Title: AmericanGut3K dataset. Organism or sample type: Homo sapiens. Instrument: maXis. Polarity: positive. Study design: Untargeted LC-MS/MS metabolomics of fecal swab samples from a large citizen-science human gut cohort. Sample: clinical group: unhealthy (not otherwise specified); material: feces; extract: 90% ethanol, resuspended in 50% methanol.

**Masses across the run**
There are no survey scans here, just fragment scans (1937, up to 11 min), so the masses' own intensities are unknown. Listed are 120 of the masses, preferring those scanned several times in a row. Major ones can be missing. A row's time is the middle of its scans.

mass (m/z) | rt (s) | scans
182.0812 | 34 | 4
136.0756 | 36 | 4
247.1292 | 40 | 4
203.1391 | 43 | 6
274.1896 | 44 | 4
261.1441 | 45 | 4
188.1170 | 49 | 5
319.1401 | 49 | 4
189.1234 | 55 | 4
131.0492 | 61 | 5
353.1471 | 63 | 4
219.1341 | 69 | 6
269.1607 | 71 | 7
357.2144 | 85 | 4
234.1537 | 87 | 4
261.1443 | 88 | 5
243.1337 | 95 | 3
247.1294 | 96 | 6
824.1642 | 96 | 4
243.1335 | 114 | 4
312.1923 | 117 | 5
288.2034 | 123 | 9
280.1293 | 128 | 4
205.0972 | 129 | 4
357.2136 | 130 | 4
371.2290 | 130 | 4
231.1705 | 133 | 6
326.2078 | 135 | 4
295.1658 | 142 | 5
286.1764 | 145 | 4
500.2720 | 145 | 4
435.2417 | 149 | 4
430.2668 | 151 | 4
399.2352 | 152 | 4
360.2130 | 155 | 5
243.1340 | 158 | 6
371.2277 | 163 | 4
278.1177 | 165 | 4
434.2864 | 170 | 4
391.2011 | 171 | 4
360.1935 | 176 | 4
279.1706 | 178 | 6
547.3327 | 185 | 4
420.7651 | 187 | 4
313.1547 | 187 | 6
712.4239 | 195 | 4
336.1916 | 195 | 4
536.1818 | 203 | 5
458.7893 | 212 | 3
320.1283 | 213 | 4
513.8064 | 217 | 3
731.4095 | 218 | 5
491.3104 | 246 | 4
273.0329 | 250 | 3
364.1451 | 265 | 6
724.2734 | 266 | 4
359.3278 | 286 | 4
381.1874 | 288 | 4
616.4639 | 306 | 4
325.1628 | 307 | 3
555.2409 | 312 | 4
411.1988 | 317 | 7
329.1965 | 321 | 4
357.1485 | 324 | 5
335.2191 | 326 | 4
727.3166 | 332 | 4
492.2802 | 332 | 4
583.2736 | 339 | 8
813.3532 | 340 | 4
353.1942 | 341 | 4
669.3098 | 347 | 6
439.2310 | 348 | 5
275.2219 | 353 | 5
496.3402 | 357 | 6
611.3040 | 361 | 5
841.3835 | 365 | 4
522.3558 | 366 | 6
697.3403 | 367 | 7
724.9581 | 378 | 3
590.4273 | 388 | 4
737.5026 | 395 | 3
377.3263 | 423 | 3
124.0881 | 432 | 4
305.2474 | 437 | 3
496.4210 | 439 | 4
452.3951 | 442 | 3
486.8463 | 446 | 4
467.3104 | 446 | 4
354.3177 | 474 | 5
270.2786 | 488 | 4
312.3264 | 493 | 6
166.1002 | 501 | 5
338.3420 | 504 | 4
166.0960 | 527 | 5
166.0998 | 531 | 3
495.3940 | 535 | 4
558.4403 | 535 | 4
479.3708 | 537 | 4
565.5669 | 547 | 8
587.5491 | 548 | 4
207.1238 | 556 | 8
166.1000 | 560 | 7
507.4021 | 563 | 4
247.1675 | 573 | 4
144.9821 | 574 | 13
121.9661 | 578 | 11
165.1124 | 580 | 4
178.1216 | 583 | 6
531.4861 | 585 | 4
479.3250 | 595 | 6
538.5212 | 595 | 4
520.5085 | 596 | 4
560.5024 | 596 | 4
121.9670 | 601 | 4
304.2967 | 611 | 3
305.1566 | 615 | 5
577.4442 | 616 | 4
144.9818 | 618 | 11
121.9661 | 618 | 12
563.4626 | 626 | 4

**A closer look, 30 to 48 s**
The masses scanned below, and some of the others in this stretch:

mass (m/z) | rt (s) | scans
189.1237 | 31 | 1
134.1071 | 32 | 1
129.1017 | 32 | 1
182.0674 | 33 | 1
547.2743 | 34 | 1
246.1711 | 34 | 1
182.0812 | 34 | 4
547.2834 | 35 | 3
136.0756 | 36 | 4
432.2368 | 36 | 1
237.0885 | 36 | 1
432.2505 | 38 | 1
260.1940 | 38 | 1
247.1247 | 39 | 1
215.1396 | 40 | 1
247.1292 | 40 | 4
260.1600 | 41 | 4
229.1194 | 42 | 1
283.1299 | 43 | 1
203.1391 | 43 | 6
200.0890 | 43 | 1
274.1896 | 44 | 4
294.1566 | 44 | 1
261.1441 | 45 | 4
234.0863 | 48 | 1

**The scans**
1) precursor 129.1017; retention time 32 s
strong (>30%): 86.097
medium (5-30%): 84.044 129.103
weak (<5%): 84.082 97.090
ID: Ion C6H13N2O+, likely [M+H]+ of C6H12N2O; structure open. (p = 0.90).
Peak assignments:
m/z 129.103 C6H13N2O+ (precursor)
m/z 86.097 C5H12N+ loss of HNCO
m/z 84.044 C4H6NO+ loss of C2H7N

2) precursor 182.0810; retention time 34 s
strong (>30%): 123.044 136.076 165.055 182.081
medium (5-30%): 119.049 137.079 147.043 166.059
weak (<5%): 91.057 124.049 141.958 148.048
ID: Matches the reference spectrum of Tyrosine. Formula C9H11NO3, ion [M+H]+, structure NC(Cc1ccc(O)cc1)C(=O)O.
Peak assignments:
m/z 182.081 C9H12NO3+ (precursor)
m/z 165.055 C9H9O3+ loss of NH3
m/z 136.076 C8H10NO+ loss of CH2O2
m/z 123.044 C7H7O2+ loss of C2H5NO
m/z 119.049 C8H7O+ loss of CH5NO2

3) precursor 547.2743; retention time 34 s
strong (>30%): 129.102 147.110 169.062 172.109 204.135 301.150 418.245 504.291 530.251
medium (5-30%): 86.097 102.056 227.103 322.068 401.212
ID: Precursor loses NH3 to 530.251. Low-mass fragments fit 102.056 C4H8NO2+, 86.097 C5H12N+.

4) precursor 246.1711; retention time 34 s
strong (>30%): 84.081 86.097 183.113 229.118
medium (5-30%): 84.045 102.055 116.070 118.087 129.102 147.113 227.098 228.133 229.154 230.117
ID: Low-mass fragments fit 118.087 C5H12NO2+, 116.070 C5H10NO2+, 102.055 C4H8NO2+, 86.097 C5H12N+, 84.081 C5H10N+, 84.045 C4H6NO+.

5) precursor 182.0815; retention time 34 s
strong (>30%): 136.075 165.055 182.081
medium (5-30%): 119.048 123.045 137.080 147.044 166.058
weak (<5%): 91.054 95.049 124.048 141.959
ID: Neutral formula C9H11NO3 ([M+H]+); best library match Tyrosine, SMILES NC(Cc1ccc(O)cc1)C(=O)O.
Peak assignments:
m/z 182.081 C9H12NO3+ (precursor)
m/z 165.055 C9H9O3+ loss of NH3
m/z 147.044 C9H7O2+ loss of H2O + NH3
m/z 136.075 C8H10NO+ loss of CH2O2
m/z 123.045 C7H7O2+ loss of C2H5NO
m/z 119.048 C8H7O+ loss of CH5NO2
m/z 95.049 C6H7O+ loss of C3H5NO2
m/z 91.054 C7H7+ loss of C2H5NO3

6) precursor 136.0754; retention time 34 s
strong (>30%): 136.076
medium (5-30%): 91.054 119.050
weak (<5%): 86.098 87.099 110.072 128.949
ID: The ion is C8H10NO+. May be an in-source fragment. (p = 0.99).
Peak assignments:
m/z 136.076 C8H10NO+ (precursor)
m/z 119.050 C8H7O+ loss of NH3
m/z 91.054 C7H7+ loss of CH3NO

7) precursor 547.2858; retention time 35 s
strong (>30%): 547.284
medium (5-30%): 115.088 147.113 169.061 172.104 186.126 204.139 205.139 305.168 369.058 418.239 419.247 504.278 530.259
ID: Precursor loses NH3 to 530.259. Low-mass fragments fit 115.088 C5H11N2O+.

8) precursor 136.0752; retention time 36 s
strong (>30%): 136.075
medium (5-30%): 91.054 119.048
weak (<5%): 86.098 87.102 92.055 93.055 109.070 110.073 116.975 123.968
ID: The ion is C8H10NO+. A better scan would help confirm this. (p = 0.97).
Peak assignments:
m/z 136.075 C8H10NO+ (precursor)
m/z 91.054 C7H7+ loss of CH3NO

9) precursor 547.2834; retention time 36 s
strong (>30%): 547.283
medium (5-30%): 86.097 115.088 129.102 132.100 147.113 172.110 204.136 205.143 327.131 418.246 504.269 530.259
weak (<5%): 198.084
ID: Precursor loses NH3 to 530.259. Low-mass fragments fit 86.097 C5H12N+.

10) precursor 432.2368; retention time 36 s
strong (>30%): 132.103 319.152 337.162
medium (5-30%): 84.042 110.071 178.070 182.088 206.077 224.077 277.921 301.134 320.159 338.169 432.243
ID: Low-mass fragments fit 132.103 C6H14NO2+, 110.071 C5H8N3+.

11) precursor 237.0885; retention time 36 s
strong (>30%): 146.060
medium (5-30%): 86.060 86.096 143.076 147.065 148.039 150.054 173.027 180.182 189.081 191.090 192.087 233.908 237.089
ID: Ion formula probably C11H13N2O4+. A better scan would help confirm this. (p = 0.71).
Peak assignments:
m/z 237.089 C11H13N2O4+ (precursor)
m/z 148.039 C8H6NO2+ loss of C3H7NO2
m/z 146.060 C9H8NO+ loss of C2H5NO3
m/z 86.060 C4H8NO+

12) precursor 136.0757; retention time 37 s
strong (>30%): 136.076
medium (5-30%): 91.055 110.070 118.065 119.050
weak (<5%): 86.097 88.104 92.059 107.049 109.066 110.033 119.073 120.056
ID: The ion is C8H10NO+. A better scan would help confirm this.

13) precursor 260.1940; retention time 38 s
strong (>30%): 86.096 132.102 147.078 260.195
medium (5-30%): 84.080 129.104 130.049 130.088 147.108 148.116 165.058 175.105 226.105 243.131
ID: Not annotated.

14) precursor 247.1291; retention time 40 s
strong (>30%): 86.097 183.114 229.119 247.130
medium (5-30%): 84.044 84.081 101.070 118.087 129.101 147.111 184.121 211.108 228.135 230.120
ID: [M+H]+ of C10H18N2O5; a weak lead is H-glu-val-oh, CC(C)C(NC(=O)C(N)CCC(=O)O)C(=O)O or something close to it. (p = 0.54). Likely class: Carboxylic acids and derivatives.
Peak assignments:
m/z 247.130 C10H19N2O5+ (precursor)
m/z 229.119 C10H17N2O4+ loss of H2O
m/z 211.108 C10H15N2O3+ loss of 2 H2O
m/z 183.114 C9H15N2O2+ loss of CH2O2 + H2O
m/z 118.087 C5H12NO2+
m/z 86.097 C5H12N+
m/z 84.081 C5H10N+
m/z 84.044 C4H6NO+

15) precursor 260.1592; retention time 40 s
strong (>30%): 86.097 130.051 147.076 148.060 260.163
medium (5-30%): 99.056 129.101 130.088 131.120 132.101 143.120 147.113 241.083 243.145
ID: Low-mass fragments fit 147.076 C5H11N2O3+, 130.051 C5H8NO3+, 86.097 C5H12N+.

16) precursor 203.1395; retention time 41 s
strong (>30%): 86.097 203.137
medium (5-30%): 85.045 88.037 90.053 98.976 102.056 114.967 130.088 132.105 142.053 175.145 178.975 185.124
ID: Ion C9H19N2O3+, likely [M+H]+ of C9H18N2O3; structure open. (p = 0.84).
Peak assignments:
m/z 203.137 C9H19N2O3+ (precursor)
m/z 175.145 C8H19N2O2+ loss of CO
m/z 102.056 C4H8NO2+
m/z 86.097 C5H12N+
Ranked candidates for C9H18N2O3 [M+H]+:
Ala-Ile, CCC(C)C(NC(=O)C(C)N)C(=O)O, p=0.25
Leu-ala, CC(C)CC(N)C(=O)NC(C)C(=O)O, p=0.08
Ala-Leu, CC(C)CC(NC(=O)C(C)N)C(=O)O, p=0.08
something else, p=0.59

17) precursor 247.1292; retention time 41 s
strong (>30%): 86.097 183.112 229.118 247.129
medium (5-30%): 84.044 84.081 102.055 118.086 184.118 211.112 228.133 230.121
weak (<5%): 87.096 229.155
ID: [M+H]+ of C10H18N2O5; a weak lead is H-glu-val-oh, CC(C)C(NC(=O)C(N)CCC(=O)O)C(=O)O or something close to it. (p = 0.55).
Peak assignments:
m/z 247.129 C10H19N2O5+ (precursor)
m/z 229.118 C10H17N2O4+ loss of H2O
m/z 183.112 C9H15N2O2+ loss of CH2O2 + H2O
m/z 118.086 C5H12NO2+
m/z 102.055 C4H8NO2+
m/z 86.097 C5H12N+
m/z 84.081 C5H10N+
m/z 84.044 C4H6NO+

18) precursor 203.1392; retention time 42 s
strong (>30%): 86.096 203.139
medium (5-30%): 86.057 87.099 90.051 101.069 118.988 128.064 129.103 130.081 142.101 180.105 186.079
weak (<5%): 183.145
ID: Ion C9H19N2O3+, likely [M+H]+ of C9H18N2O3; structure open. (p = 0.90).
Peak assignments:
m/z 203.139 C9H19N2O3+ (precursor)
m/z 129.103 C6H13N2O+ loss of C3H6O2
m/z 86.096 C5H12N+
Ranked candidates for C9H18N2O3 [M+H]+:
Leu-ala, CC(C)CC(N)C(=O)NC(C)C(=O)O, p=0.13
Ala-Ile, CCC(C)C(NC(=O)C(C)N)C(=O)O, p=0.07
2-[[(2S)-2-aminohexanoyl]amino]propanoic acid, CCCCC(N)C(=O)NC(C)C(=O)O, p=0.03
something else, p=0.77

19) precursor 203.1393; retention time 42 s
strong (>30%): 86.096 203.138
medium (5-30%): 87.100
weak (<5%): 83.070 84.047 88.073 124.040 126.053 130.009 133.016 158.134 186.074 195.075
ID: Ion C9H19N2O3+, likely [M+H]+ of C9H18N2O3; structure open. (p = 0.83). Likely class: Carboxylic acids and derivatives. A better scan would help confirm this.
Peak assignments:
m/z 203.138 C9H19N2O3+ (precursor)
m/z 86.096 C5H12N+

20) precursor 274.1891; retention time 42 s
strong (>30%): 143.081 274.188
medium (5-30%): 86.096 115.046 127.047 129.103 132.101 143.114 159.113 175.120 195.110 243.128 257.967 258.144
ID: Low-mass fragments fit 129.103 C6H13N2O+, 86.096 C5H12N+.

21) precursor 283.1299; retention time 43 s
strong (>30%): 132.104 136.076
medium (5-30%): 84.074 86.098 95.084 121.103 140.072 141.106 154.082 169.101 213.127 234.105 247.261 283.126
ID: Low-mass fragments fit 169.101 C13H13+.

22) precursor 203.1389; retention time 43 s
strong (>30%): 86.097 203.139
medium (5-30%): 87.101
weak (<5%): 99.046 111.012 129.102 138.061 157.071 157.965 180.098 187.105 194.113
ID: Ion C9H19N2O3+, likely [M+H]+ of C9H18N2O3; structure open. A better scan would help confirm this. (p = 0.83).
Peak assignments:
m/z 203.139 C9H19N2O3+ (precursor)
m/z 129.102 C6H13N2O+ loss of C3H6O2
m/z 86.097 C5H12N+

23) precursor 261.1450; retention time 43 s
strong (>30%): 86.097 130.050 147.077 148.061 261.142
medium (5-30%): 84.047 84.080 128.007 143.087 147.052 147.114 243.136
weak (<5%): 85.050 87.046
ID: Ion C11H21N2O5+, likely [M+H]+ of C11H20N2O5; structure open. (p = 0.99). Likely class: Carboxylic acids and derivatives.
Peak assignments:
m/z 261.142 C11H21N2O5+ (precursor)
m/z 148.061 C5H10NO4+
m/z 147.114 C6H15N2O2+
m/z 147.077 C5H11N2O3+
m/z 130.050 C5H8NO3+
m/z 86.097 C5H12N+
m/z 84.080 C5H10N+

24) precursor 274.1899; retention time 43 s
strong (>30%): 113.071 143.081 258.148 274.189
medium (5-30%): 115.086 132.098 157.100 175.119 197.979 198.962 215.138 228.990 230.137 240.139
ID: Low-mass fragments fit 115.086 C5H11N2O+, 113.071 C5H9N2O+.

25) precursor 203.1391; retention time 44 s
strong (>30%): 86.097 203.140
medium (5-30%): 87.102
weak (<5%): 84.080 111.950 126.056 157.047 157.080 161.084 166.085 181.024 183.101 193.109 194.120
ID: Ion C9H19N2O3+, likely [M+H]+ of C9H18N2O3; structure open. A better scan would help confirm this. (p = 0.83).
Peak assignments:
m/z 203.140 C9H19N2O3+ (precursor)
m/z 86.097 C5H12N+

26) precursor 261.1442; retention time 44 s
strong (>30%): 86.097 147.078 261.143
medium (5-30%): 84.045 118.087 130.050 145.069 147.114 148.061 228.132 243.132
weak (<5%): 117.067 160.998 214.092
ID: Ion C11H21N2O5+, likely [M+H]+ of C11H20N2O5; structure open. (p = 0.92). Likely class: Carboxylic acids and derivatives.
Peak assignments:
m/z 261.143 C11H21N2O5+ (precursor)
m/z 148.061 C5H10NO4+
m/z 147.114 C6H15N2O2+
m/z 130.050 C5H8NO3+
m/z 118.087 C5H12NO2+
m/z 117.067 C4H9N2O2+
m/z 86.097 C5H12N+
m/z 84.045 C4H6NO+
Ranked candidates for C11H20N2O5 [M+H]+:
Isoleucylglutamate, CCC(C)C(N)C(=O)NC(CCC(=O)O)C(=O)O, p=0.16
Leu-Glu, CC(C)CC(N)C(=O)NC(CCC(=O)O)C(=O)O, p=0.08
something else, p=0.76

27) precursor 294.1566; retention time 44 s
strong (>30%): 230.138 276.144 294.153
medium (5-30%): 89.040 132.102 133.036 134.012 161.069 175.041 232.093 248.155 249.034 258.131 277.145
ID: The ion is C12H24NO7+. A better scan would help confirm this. (p = 0.92).
Peak assignments:
m/z 294.153 C12H24NO7+ (precursor)
m/z 276.144 C12H22NO6+ loss of H2O
m/z 230.138 C11H20NO4+ loss of CH2O2 + H2O
m/z 132.102 C6H14NO2+

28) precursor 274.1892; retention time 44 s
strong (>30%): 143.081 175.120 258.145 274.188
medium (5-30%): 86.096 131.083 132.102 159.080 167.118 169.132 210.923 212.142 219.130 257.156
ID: Low-mass fragments fit 86.096 C5H12N+.

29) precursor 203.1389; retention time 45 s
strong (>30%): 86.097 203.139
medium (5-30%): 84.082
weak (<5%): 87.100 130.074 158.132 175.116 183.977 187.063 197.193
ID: Ion C9H19N2O3+, likely [M+H]+ of C9H18N2O3; structure open. A better scan would help confirm this. (p = 0.83).
Peak assignments:
m/z 203.139 C9H19N2O3+ (precursor)
m/z 86.097 C5H12N+

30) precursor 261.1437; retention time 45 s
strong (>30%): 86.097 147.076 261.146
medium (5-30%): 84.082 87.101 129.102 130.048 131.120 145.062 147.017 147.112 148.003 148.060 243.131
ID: Ion C11H21N2O5+, likely [M+H]+ of C11H20N2O5; structure open. A better scan would help confirm this. (p = 0.78).
Peak assignments:
m/z 261.146 C11H21N2O5+ (precursor)
m/z 148.060 C5H10NO4+
m/z 147.112 C6H15N2O2+
m/z 147.076 C5H11N2O3+
m/z 129.102 C6H13N2O+
m/z 86.097 C5H12N+

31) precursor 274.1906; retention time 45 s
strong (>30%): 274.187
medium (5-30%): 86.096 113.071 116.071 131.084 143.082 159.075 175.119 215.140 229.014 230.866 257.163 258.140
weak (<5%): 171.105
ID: Low-mass fragments fit 113.071 C5H9N2O+, 86.096 C5H12N+.

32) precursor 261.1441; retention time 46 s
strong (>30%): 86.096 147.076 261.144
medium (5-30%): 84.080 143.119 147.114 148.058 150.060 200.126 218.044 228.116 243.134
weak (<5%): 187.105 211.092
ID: Ion C11H21N2O5+, likely [M+H]+ of C11H20N2O5; structure open. (p = 0.84).
Peak assignments:
m/z 261.144 C11H21N2O5+ (precursor)
m/z 243.134 C11H19N2O4+ loss of H2O
m/z 147.076 C5H11N2O3+
m/z 143.119 C7H15N2O+
m/z 86.096 C5H12N+

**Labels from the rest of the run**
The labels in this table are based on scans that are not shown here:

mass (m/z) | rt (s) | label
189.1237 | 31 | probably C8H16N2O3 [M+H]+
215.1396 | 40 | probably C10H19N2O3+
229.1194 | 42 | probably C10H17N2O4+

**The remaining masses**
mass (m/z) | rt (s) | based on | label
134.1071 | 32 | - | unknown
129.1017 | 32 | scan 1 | probably C6H12N2O [M+H]+
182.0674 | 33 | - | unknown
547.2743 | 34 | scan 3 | unknown
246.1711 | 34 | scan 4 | unknown
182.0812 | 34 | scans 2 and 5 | putatively Tyrosine, C9H11NO3 [M+H]+
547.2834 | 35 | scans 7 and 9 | unknown
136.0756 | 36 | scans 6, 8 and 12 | C8H10NO+
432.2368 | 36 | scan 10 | unknown
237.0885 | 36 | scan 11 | tentatively C11H13N2O4+
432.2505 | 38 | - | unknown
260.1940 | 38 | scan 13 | unknown
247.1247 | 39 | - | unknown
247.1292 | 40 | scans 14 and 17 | tentatively H-glu-val-oh or an isomer, C10H18N2O5 [M+H]+
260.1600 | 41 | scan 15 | unknown
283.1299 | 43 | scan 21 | unknown
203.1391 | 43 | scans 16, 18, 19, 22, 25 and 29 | probably C9H18N2O3 [M+H]+
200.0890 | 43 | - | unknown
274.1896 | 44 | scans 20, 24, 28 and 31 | unknown
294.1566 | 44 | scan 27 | probably C12H24NO7+
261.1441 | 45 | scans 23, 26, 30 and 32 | probably C11H20N2O5 [M+H]+
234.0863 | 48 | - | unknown